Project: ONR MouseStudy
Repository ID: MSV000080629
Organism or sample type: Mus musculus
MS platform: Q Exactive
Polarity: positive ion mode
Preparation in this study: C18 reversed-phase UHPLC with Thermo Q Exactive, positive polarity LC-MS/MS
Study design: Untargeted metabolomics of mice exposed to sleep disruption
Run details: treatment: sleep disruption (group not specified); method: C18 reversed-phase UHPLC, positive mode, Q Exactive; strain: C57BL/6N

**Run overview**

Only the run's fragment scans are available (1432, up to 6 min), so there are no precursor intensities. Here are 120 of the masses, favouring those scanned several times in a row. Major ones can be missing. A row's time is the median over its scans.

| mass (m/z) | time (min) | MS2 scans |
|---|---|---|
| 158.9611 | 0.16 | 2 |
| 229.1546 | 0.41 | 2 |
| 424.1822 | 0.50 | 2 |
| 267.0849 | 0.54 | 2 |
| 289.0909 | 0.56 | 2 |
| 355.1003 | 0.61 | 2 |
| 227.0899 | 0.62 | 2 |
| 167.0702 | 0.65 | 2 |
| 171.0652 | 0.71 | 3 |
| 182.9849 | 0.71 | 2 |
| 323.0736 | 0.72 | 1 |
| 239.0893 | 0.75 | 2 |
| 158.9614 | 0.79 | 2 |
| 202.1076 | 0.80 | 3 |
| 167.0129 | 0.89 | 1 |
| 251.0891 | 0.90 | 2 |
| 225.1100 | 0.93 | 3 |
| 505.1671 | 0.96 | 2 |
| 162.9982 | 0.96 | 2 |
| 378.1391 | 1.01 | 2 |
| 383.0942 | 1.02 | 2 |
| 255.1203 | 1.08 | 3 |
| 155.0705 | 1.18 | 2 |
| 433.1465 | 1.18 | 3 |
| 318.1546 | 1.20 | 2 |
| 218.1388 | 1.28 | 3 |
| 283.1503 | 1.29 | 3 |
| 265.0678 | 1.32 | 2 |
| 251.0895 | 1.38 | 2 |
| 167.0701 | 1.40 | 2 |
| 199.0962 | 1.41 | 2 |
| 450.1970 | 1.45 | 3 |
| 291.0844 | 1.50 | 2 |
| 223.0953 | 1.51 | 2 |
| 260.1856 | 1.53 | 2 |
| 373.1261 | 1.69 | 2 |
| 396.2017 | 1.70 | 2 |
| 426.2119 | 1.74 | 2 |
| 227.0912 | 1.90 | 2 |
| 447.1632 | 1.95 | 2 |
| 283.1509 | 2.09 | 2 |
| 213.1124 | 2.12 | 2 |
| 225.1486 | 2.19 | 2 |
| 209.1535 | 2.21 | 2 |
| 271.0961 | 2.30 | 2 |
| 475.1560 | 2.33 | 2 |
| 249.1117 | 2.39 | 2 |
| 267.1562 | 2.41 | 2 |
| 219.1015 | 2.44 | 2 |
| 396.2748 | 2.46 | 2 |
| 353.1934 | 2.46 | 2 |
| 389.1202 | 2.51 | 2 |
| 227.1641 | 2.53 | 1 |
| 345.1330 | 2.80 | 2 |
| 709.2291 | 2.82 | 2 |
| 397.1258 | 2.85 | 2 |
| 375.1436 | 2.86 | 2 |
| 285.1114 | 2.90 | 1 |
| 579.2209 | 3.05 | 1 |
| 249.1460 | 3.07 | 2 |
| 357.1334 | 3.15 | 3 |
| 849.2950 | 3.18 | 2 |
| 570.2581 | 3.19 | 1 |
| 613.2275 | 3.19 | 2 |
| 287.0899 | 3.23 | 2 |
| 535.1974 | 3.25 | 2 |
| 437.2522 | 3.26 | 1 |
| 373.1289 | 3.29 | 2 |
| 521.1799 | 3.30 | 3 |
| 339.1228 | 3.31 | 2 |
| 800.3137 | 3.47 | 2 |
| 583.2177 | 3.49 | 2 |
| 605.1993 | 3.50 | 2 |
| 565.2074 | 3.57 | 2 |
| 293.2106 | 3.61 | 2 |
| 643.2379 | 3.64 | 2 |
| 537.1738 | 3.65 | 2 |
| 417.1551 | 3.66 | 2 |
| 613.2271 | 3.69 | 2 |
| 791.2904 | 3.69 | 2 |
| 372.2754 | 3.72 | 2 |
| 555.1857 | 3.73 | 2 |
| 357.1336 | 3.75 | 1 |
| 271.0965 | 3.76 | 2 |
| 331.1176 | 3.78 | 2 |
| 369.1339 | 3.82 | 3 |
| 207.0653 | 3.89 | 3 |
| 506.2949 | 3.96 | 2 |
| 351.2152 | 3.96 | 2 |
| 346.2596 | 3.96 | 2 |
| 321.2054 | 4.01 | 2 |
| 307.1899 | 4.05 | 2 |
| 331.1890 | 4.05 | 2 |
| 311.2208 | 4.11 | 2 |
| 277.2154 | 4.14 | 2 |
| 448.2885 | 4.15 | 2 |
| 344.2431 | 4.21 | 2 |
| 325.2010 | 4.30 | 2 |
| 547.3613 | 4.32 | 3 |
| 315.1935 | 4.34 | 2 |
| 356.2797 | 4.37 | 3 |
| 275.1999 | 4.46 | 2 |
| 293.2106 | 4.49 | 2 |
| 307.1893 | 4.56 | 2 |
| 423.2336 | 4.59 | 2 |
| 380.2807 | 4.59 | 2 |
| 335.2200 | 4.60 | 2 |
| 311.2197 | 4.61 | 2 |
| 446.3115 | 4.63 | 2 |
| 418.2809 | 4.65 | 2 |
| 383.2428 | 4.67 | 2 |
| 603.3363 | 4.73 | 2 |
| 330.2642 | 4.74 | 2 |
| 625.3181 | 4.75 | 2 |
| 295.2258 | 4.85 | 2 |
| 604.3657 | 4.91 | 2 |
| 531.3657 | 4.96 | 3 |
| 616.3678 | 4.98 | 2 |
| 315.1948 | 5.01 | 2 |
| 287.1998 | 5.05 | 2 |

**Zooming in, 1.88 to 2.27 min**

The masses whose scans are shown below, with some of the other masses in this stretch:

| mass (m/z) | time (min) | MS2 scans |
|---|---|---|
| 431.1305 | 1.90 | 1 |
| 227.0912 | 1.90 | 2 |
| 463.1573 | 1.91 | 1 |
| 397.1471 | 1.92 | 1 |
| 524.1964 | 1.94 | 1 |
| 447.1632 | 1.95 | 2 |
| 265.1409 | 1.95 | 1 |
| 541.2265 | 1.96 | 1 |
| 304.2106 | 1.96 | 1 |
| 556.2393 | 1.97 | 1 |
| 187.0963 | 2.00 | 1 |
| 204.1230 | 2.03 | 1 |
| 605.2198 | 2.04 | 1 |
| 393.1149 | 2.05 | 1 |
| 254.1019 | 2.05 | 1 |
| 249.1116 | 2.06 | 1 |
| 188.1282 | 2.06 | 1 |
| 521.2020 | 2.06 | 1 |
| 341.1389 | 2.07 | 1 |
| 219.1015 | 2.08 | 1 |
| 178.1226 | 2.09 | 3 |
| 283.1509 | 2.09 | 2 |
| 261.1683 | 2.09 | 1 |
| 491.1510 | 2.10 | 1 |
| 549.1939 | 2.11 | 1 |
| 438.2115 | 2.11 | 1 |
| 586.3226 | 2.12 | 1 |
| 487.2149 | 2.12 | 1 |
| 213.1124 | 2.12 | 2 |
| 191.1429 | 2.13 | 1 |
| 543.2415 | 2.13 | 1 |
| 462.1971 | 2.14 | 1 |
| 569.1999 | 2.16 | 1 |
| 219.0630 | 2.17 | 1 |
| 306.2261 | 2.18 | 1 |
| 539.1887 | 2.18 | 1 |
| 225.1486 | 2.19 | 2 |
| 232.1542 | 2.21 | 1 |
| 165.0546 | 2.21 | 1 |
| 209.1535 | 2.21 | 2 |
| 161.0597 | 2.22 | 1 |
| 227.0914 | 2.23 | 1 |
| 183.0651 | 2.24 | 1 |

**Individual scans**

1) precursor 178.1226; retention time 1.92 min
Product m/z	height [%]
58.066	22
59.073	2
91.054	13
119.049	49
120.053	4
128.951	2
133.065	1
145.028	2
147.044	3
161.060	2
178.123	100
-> Composition C11H16NO+; not identified further.
Chance of each structure for C11H16NO [M]+:
- (3-formylphenyl)methyl-trimethylazanium, C[N+](C)(C)Cc1cccc(C=O)c1, p=0.34
- (2-formylphenyl)methyl-trimethylazanium, C[N+](C)(C)Cc1ccccc1C=O, p=0.27
- trimethyl(phenacyl)azanium, C[N+](C)(C)CC(=O)c1ccccc1, p=0.16
- (4-formylphenyl)methyl-trimethylazanium, C[N+](C)(C)Cc1ccc(C=O)cc1, p=0.04
- none of these, p=0.19
Fragment ions:
- 178.123: C11H16NO+ precursor
- 119.049: C8H7O+ loss of C3H9N
- 91.054: C7H7+ loss of C4H9NO
- 58.066: C3H8N+

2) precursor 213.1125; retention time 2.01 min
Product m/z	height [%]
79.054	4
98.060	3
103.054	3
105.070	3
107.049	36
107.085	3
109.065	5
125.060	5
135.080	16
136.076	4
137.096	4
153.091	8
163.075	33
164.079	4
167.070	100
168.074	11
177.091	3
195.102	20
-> Composition C11H17O4+; not identified further.
Fragment ions:
- 195.102: C11H15O3+ loss of H2O
- 167.070: C9H11O3+ loss of C2H6O
- 163.075: C10H11O2+
- 153.091: C9H13O2+ loss of C2H4O2
- 135.080: C9H11O+ loss of C2H6O3
- 125.060: C7H9O2+ loss of C4H8O2
- 109.065: C7H9O+
- 107.049: C7H7O+

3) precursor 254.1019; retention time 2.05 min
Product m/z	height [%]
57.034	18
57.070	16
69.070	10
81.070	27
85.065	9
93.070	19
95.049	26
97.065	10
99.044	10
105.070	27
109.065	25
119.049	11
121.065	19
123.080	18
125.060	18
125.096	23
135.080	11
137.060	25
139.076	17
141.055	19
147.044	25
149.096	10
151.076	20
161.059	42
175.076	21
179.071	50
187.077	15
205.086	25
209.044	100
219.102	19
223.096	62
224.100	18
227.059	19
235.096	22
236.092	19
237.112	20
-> Composition C12H16NO5+; not identified further.
Fragment ions:
- 236.092: C12H14NO4+ loss of H2O
- 209.044: C10H9O5+ loss of C2H7N
- 179.071: C10H11O3+ loss of C2H5NO2
- 175.076: C11H11O2+ loss of CH5NO3
- 161.059: C10H9O2+ loss of C2H7NO3
- 151.076: C9H11O2+
- 149.096: C10H13O+
- 147.044: C9H7O2+
- 141.055: C7H9O3+
- 139.076: C8H11O2+
- 137.060: C8H9O2+
- 135.080: C9H11O+
- 125.096: C8H13O+
- 125.060: C7H9O2+
- 123.080: C8H11O+
- 121.065: C8H9O+
- 119.049: C8H7O+
- 109.065: C7H9O+
- 105.070: C8H9+
- 99.044: C5H7O2+
- 97.065: C6H9O+
- 95.049: C6H7O+
- 93.070: C7H9+
- 85.065: C5H9O+
- 81.070: C6H9+
- 69.070: C5H9+
- 57.070: C4H9+
- 57.034: C3H5O+

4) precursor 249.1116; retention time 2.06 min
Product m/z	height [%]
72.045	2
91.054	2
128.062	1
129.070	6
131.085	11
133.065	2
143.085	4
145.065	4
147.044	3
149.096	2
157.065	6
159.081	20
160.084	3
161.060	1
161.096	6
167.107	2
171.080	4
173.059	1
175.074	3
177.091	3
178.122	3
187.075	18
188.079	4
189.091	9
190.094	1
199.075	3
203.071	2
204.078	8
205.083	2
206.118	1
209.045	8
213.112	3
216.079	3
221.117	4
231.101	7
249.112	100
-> Composition C14H17O4+; not identified further.
Fragment ions:
- 249.112: C14H17O4+ precursor
- 231.101: C14H15O3+ loss of H2O
- 221.117: C13H17O3+ loss of CO
- 216.079: C13H12O3+•
- 204.078: C12H12O3+•
- 203.071: C12H11O3+ loss of C2H6O
- 199.075: C13H11O2+
- 189.091: C12H13O2+ loss of C2H4O2
- 187.075: C12H11O2+ loss of C2H6O2
- 177.091: C11H13O2+ loss of C3H4O2
- 175.074: C11H11O2+ loss of C3H6O2
- 173.059: C11H9O2+ loss of C3H8O2
- 171.080: C12H11O+ loss of C2H6O3
- 167.107: C10H15O2+ loss of C4H2O2
- 161.096: C11H13O+ loss of C3H4O3
- 161.060: C10H9O2+ loss of C4H8O2
- 159.081: C11H11O+ loss of C3H6O3
- 157.065: C11H9O+ loss of C3H8O3
- 149.096: C10H13O+
- 147.044: C9H7O2+
- 145.065: C10H9O+
- 143.085: C11H11+
- 133.065: C9H9O+
- 131.085: C10H11+
- 129.070: C10H9+
- 91.054: C7H7+

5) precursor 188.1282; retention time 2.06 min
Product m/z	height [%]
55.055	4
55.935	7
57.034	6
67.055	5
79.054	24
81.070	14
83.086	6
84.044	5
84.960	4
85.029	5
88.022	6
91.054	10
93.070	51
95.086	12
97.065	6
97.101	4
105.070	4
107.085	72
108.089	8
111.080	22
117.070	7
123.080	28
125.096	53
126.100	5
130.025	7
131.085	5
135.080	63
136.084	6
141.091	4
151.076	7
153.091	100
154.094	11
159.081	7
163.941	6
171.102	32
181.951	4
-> C9H18NO3+; most likely C9H14O3 as [M+NH4]+. No structure assigned.
Fragment ions:
- 171.102: C9H15O3+ loss of NH3
- 153.091: C9H13O2+ loss of H2O + NH3
- 141.091: C8H13O2+ loss of CH5NO
- 135.080: C9H11O+ loss of 2 H2O + NH3
- 125.096: C8H13O+ loss of CH5NO2
- 123.080: C8H11O+
- 117.070: C9H9+
- 111.080: C7H11O+ loss of C2H7NO2
- 107.085: C8H11+
- 105.070: C8H9+
- 97.101: C7H13+ loss of C2H5NO3
- 97.065: C6H9O+ loss of C3H9NO2
- 95.086: C7H11+ loss of C2H7NO3
- 93.070: C7H9+
- 91.054: C7H7+
- 85.029: C4H5O2+
- 83.086: C6H11+
- 81.070: C6H9+
- 79.054: C6H7+
- 67.055: C5H7+
- 57.034: C3H5O+
- 55.055: C4H7+

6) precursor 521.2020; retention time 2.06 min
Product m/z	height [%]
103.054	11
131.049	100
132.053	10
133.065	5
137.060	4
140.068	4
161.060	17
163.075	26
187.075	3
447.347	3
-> Composition C26H33O11+; not identified further.
Fragment ions:
- 163.075: C10H11O2+
- 161.060: C10H9O2+
- 137.060: C8H9O2+
- 133.065: C9H9O+
- 131.049: C9H7O+
- 103.054: C8H7+

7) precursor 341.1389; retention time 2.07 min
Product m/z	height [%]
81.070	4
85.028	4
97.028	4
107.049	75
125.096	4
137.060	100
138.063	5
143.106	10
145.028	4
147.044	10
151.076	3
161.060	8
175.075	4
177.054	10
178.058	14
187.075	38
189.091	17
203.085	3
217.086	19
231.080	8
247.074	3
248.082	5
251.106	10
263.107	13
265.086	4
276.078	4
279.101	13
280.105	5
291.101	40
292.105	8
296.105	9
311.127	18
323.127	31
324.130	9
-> Tentatively pinoresinol, COc1cc(C2OCC3C(c4ccc(O)c(OC)c4)OCC23)ccc1O (C20H22O6, [M+H-H2O]+).
Chance of each structure for C20H22O6 [M+H-H2O]+:
- pinoresinol, COc1cc(C2OCC3C(c4ccc(O)c(OC)c4)OCC23)ccc1O, p=0.66
- COc1cc(C2c3cc(O)c(OC)cc3CC3C(O)OCC23)ccc1O, p=0.08
- COc1cc(C2c3cc(O)c(OC)cc3C(O)C3COCC23)ccc1O, p=0.07
- none of these, p=0.19
Fragment ions:
- 323.127: C20H19O4+ loss of H2O
- 311.127: C19H19O4+ loss of CH2O
- 291.101: C19H15O3+
- 279.101: C18H15O3+ loss of C2H6O2
- 263.107: C18H15O2+ loss of C2H6O3
- 251.106: C17H15O2+ loss of C3H6O3
- 231.080: C17H11O+
- 217.086: C13H13O3+
- 189.091: C12H13O2+
- 187.075: C12H11O2+
- 177.054: C10H9O3+
- 175.075: C11H11O2+
- 161.060: C10H9O2+
- 147.044: C9H7O2+
- 145.028: C9H5O2+
- 143.106: C8H15O2+
- 137.060: C8H9O2+
- 125.096: C8H13O+
- 107.049: C7H7O+
- 97.028: C5H5O2+

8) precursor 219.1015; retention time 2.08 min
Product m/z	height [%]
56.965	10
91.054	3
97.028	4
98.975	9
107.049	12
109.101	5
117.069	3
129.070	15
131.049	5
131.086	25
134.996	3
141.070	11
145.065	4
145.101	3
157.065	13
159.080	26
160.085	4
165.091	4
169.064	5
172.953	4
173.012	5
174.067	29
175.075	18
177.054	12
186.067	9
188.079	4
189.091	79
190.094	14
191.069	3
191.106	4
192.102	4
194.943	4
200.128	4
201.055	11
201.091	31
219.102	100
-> Composition C13H15O3+; not identified further.
Fragment ions:
- 219.102: C13H15O3+ precursor
- 201.091: C13H13O2+ loss of H2O
- 191.106: C12H15O2+ loss of CO
- 191.069: C11H11O3+ loss of C2H4
- 189.091: C12H13O2+ loss of CH2O
- 186.067: C12H10O2+•
- 177.054: C10H9O3+ loss of C3H6
- 175.075: C11H11O2+ loss of C2H4O
- 174.067: C11H10O2+•
- 169.064: C12H9O+
- 165.091: C10H13O2+ loss of C3H2O
- 159.080: C11H11O+ loss of C2H4O2
- 157.065: C11H9O+ loss of C2H6O2
- 145.101: C11H13+ loss of C2H2O3
- 145.065: C10H9O+ loss of C3H6O2
- 141.070: C11H9+ loss of C2H6O3
- 131.086: C10H11+ loss of C3H4O3
- 131.049: C9H7O+ loss of C4H8O2
- 129.070: C10H9+ loss of C3H6O3
- 117.069: C9H9+
- 107.049: C7H7O+
- 97.028: C5H5O2+
- 91.054: C7H7+

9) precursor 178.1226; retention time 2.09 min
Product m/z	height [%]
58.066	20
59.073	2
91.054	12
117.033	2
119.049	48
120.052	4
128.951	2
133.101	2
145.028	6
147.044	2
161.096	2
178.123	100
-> Composition C11H16NO+; not identified further.
Chance of each structure for C11H16NO [M]+:
- (2-formylphenyl)methyl-trimethylazanium, C[N+](C)(C)Cc1ccccc1C=O, p=0.16
- trimethyl(phenacyl)azanium, C[N+](C)(C)CC(=O)c1ccccc1, p=0.09
- (3-formylphenyl)methyl-trimethylazanium, C[N+](C)(C)Cc1cccc(C=O)c1, p=0.06
- none of these, p=0.69
Fragment ions:
- 178.123: C11H16NO+ precursor
- 119.049: C8H7O+ loss of C3H9N
- 91.054: C7H7+ loss of C4H9NO
- 58.066: C3H8N+

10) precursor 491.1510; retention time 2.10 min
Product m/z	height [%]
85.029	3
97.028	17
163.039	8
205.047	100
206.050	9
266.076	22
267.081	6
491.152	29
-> C22H28NaO11+; most likely C22H28O11 as [M+Na]+. No structure assigned.
Chance of each structure for C22H28O11 [M+Na]+:
- COc1cc(C(=O)C(CO)Oc2c(OC)cc(C(O)C(O)CO)cc2OC)cc(OC)c1O (in silico), p=0.19
- none of these, p=0.81
Fragment ions:
- 491.152: C22H28NaO11+ precursor
- 266.076: C11H15NaO6+•
- 205.047: C9H10NaO4+
- 163.039: C9H7O3+
- 97.028: C5H5O2+

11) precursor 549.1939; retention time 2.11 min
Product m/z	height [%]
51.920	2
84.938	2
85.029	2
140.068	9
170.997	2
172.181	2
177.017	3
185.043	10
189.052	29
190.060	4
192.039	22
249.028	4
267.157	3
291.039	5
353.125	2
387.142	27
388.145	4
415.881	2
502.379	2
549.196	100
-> Composition C25H34NaO12+; not identified further.
Fragment ions:
- 549.196: C25H34NaO12+ precursor
- 387.142: C19H24NaO7+
- 353.125: C17H21O8+
- 267.157: C13H24NaO4+
- 192.039: C8H9NaO4+•
- 190.060: C9H11NaO3+•
- 189.052: C9H10NaO3+
- 185.043: C6H10NaO5+
- 177.017: C7H6NaO4+
- 85.029: C4H5O2+

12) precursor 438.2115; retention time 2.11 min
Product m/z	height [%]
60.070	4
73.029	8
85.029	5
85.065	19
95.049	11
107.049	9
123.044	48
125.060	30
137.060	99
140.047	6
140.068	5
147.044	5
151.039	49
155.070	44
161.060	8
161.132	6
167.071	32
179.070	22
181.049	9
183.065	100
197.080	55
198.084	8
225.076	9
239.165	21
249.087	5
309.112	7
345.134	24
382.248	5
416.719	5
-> C22H32NO8+; most likely C22H28O8 as [M+NH4]+. No structure assigned.
Fragment ions:
- 345.134: C19H21O6+
- 309.112: C19H17O4+
- 239.165: C14H23O3+
- 225.076: C11H13O5+
- 197.080: C10H13O4+
- 183.065: C9H11O4+
- 181.049: C9H9O4+
- 179.070: C10H11O3+
- 167.071: C9H11O3+
- 161.132: C12H17+
- 161.060: C10H9O2+
- 155.070: C8H11O3+
- 151.039: C8H7O3+
- 147.044: C9H7O2+
- 137.060: C8H9O2+
- 125.060: C7H9O2+
- 123.044: C7H7O2+
- 107.049: C7H7O+
- 95.049: C6H7O+
- 85.065: C5H9O+
- 85.029: C4H5O2+
- 73.029: C3H5O2+

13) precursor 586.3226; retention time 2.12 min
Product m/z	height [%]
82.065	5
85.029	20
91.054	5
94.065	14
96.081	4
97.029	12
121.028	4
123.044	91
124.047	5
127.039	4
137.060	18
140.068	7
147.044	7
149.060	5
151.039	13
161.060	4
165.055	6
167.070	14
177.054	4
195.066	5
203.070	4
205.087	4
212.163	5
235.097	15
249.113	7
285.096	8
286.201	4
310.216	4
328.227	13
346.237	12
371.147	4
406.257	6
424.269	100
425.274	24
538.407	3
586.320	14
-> Best ion formula, uncertain: C29H48NO11+.
Fragment ions:
- 586.320: C29H48NO11+ precursor
- 424.269: C23H38NO6+
- 346.237: C21H32NO3+
- 328.227: C21H30NO2+
- 310.216: C21H28NO+
- 285.096: C13H17O7+
- 249.113: C14H17O4+
- 235.097: C13H15O4+
- 203.070: C12H11O3+
- 195.066: C10H11O4+
- 177.054: C10H9O3+
- 167.070: C9H11O3+
- 165.055: C9H9O3+
- 151.039: C8H7O3+
- 149.060: C9H9O2+
- 147.044: C9H7O2+
- 137.060: C8H9O2+
- 127.039: C6H7O3+
- 123.044: C7H7O2+
- 121.028: C7H5O2+
- 97.029: C5H5O2+
- 94.065: C6H8N+
- 91.054: C7H7+
- 85.029: C4H5O2+
- 82.065: C5H8N+

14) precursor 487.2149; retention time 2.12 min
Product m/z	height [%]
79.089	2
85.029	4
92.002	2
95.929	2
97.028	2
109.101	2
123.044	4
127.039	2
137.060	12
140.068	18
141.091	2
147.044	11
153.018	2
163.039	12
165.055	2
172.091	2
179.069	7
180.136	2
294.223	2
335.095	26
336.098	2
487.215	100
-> C21H36NaO11+; most likely C21H36O11 as [M+Na]+. No structure assigned.
Fragment ions:
- 487.215: C21H36NaO11+ precursor
- 335.095: C11H20NaO10+
- 179.069: C10H11O3+
- 165.055: C9H9O3+
- 163.039: C9H7O3+
- 153.018: C7H5O4+
- 147.044: C9H7O2+
- 141.091: C8H13O2+
- 137.060: C8H9O2+
- 127.039: C6H7O3+
- 123.044: C7H7O2+
- 109.101: C8H13+
- 97.028: C5H5O2+
- 85.029: C4H5O2+

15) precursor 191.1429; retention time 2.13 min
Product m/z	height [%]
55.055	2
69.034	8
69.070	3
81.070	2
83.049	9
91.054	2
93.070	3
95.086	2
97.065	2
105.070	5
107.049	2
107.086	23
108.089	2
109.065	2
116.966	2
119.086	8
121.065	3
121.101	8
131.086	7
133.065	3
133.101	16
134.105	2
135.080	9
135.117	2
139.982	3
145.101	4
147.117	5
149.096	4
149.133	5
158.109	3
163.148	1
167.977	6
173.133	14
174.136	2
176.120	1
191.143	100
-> Composition C13H19O+; not identified further.
Fragment ions:
- 191.143: C13H19O+ precursor
- 173.133: C13H17+ loss of H2O
- 163.148: C12H19+ loss of CO
- 158.109: C12H14+•
- 149.133: C11H17+ loss of C2H2O
- 149.096: C10H13O+ loss of C3H6
- 147.117: C11H15+ loss of C2H4O
- 145.101: C11H13+ loss of C2H6O
- 135.117: C10H15+ loss of C3H4O
- 135.080: C9H11O+ loss of C4H8
- 133.101: C10H13+ loss of C3H6O
- 133.065: C9H9O+ loss of C4H10
- 131.086: C10H11+ loss of C3H8O
- 121.101: C9H13+ loss of C4H6O
- 121.065: C8H9O+ loss of C5H10
- 119.086: C9H11+ loss of C4H8O
- 109.065: C7H9O+ loss of C6H10
- 107.086: C8H11+ loss of C5H8O
- 107.049: C7H7O+ loss of C6H12
- 105.070: C8H9+ loss of C5H10O
- 97.065: C6H9O+ loss of C7H10
- 95.086: C7H11+ loss of C6H8O
- 93.070: C7H9+ loss of C6H10O
- 91.054: C7H7+
- 83.049: C5H7O+
- 81.070: C6H9+
- 69.070: C5H9+
- 69.034: C4H5O+
- 55.055: C4H7+

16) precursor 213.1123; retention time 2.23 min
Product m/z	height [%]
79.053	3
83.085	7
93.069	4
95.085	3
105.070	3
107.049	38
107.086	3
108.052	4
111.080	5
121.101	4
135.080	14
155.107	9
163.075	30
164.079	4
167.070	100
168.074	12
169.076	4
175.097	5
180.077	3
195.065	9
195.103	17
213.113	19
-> C11H17O4+; most likely C11H16O4 as [M+H]+. No structure assigned.
Chance of each structure for C11H16O4 [M+H]+:
- 4-(3-hydroxypropyl)-2,6-dimethoxyphenol, COc1cc(CCCO)cc(OC)c1O, p=0.38
- none of these, p=0.62
Fragment ions:
- 213.113: C11H17O4+ precursor
- 175.097: C8H15O4+ loss of C3H2
- 167.070: C9H11O3+ loss of C2H6O
- 163.075: C10H11O2+
- 155.107: C9H15O2+ loss of C2H2O2
- 135.080: C9H11O+ loss of C2H6O3
- 121.101: C9H13+ loss of C2H4O4
- 111.080: C7H11O+
- 107.049: C7H7O+
- 83.085: C6H11+

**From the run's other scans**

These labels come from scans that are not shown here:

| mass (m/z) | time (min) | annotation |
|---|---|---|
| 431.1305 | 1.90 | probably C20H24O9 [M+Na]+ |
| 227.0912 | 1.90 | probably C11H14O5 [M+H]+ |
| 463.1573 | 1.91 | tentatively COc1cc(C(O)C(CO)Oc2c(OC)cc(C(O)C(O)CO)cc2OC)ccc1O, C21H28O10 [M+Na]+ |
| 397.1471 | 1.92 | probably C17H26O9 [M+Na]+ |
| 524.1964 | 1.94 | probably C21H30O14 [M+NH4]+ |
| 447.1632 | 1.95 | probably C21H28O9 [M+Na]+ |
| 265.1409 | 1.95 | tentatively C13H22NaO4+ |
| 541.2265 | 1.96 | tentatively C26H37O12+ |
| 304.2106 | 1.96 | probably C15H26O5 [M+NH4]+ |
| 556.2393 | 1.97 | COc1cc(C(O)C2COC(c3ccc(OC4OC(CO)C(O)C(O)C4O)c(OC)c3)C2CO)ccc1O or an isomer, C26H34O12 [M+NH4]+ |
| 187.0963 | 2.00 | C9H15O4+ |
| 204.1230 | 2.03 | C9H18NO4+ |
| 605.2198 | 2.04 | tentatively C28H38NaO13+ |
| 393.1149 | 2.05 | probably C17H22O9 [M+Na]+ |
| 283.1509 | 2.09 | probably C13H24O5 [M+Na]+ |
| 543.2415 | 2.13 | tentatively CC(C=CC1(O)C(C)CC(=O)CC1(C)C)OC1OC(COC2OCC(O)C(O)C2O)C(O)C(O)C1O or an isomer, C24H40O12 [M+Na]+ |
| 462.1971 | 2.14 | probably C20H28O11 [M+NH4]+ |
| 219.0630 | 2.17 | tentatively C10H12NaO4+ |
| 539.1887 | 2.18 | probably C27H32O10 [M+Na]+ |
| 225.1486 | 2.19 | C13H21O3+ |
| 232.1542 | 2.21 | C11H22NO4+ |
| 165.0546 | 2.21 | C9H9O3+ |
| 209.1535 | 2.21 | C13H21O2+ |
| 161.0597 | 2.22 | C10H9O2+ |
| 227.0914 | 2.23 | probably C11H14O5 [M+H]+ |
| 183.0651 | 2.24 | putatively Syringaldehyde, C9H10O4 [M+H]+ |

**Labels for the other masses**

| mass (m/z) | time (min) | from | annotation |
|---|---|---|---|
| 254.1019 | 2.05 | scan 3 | C12H16NO5+ |
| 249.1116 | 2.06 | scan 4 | C14H17O4+ |
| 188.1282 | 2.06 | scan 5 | probably C9H14O3 [M+NH4]+ |
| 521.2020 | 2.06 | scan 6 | C26H33O11+ |
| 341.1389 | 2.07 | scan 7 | tentatively pinoresinol, C20H22O6 [M+H-H2O]+ |
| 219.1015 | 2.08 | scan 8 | C13H15O3+ |
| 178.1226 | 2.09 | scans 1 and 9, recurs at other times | C11H16NO+ (perhaps background, or a peak's tail) |
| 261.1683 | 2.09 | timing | probably [M+H]+ of the molecule that gives 283.1509 (C13H24O5) |
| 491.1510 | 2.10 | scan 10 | probably C22H28O11 [M+Na]+ |
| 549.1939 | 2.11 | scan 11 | C25H34NaO12+ |
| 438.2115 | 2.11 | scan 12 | probably C22H28O8 [M+NH4]+ |
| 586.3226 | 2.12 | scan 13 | tentatively C29H48NO11+ |
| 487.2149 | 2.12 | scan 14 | probably C21H36O11 [M+Na]+ |
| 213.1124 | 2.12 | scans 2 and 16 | probably C11H16O4 [M+H]+ |
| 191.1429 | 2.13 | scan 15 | C13H19O+ |
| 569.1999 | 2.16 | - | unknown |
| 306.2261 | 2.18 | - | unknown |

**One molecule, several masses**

- At 2.09 min, 2 masses probably come from one molecule, C13H24O5: 283.1509 [M+Na]+ and 261.1683 [M+H]+.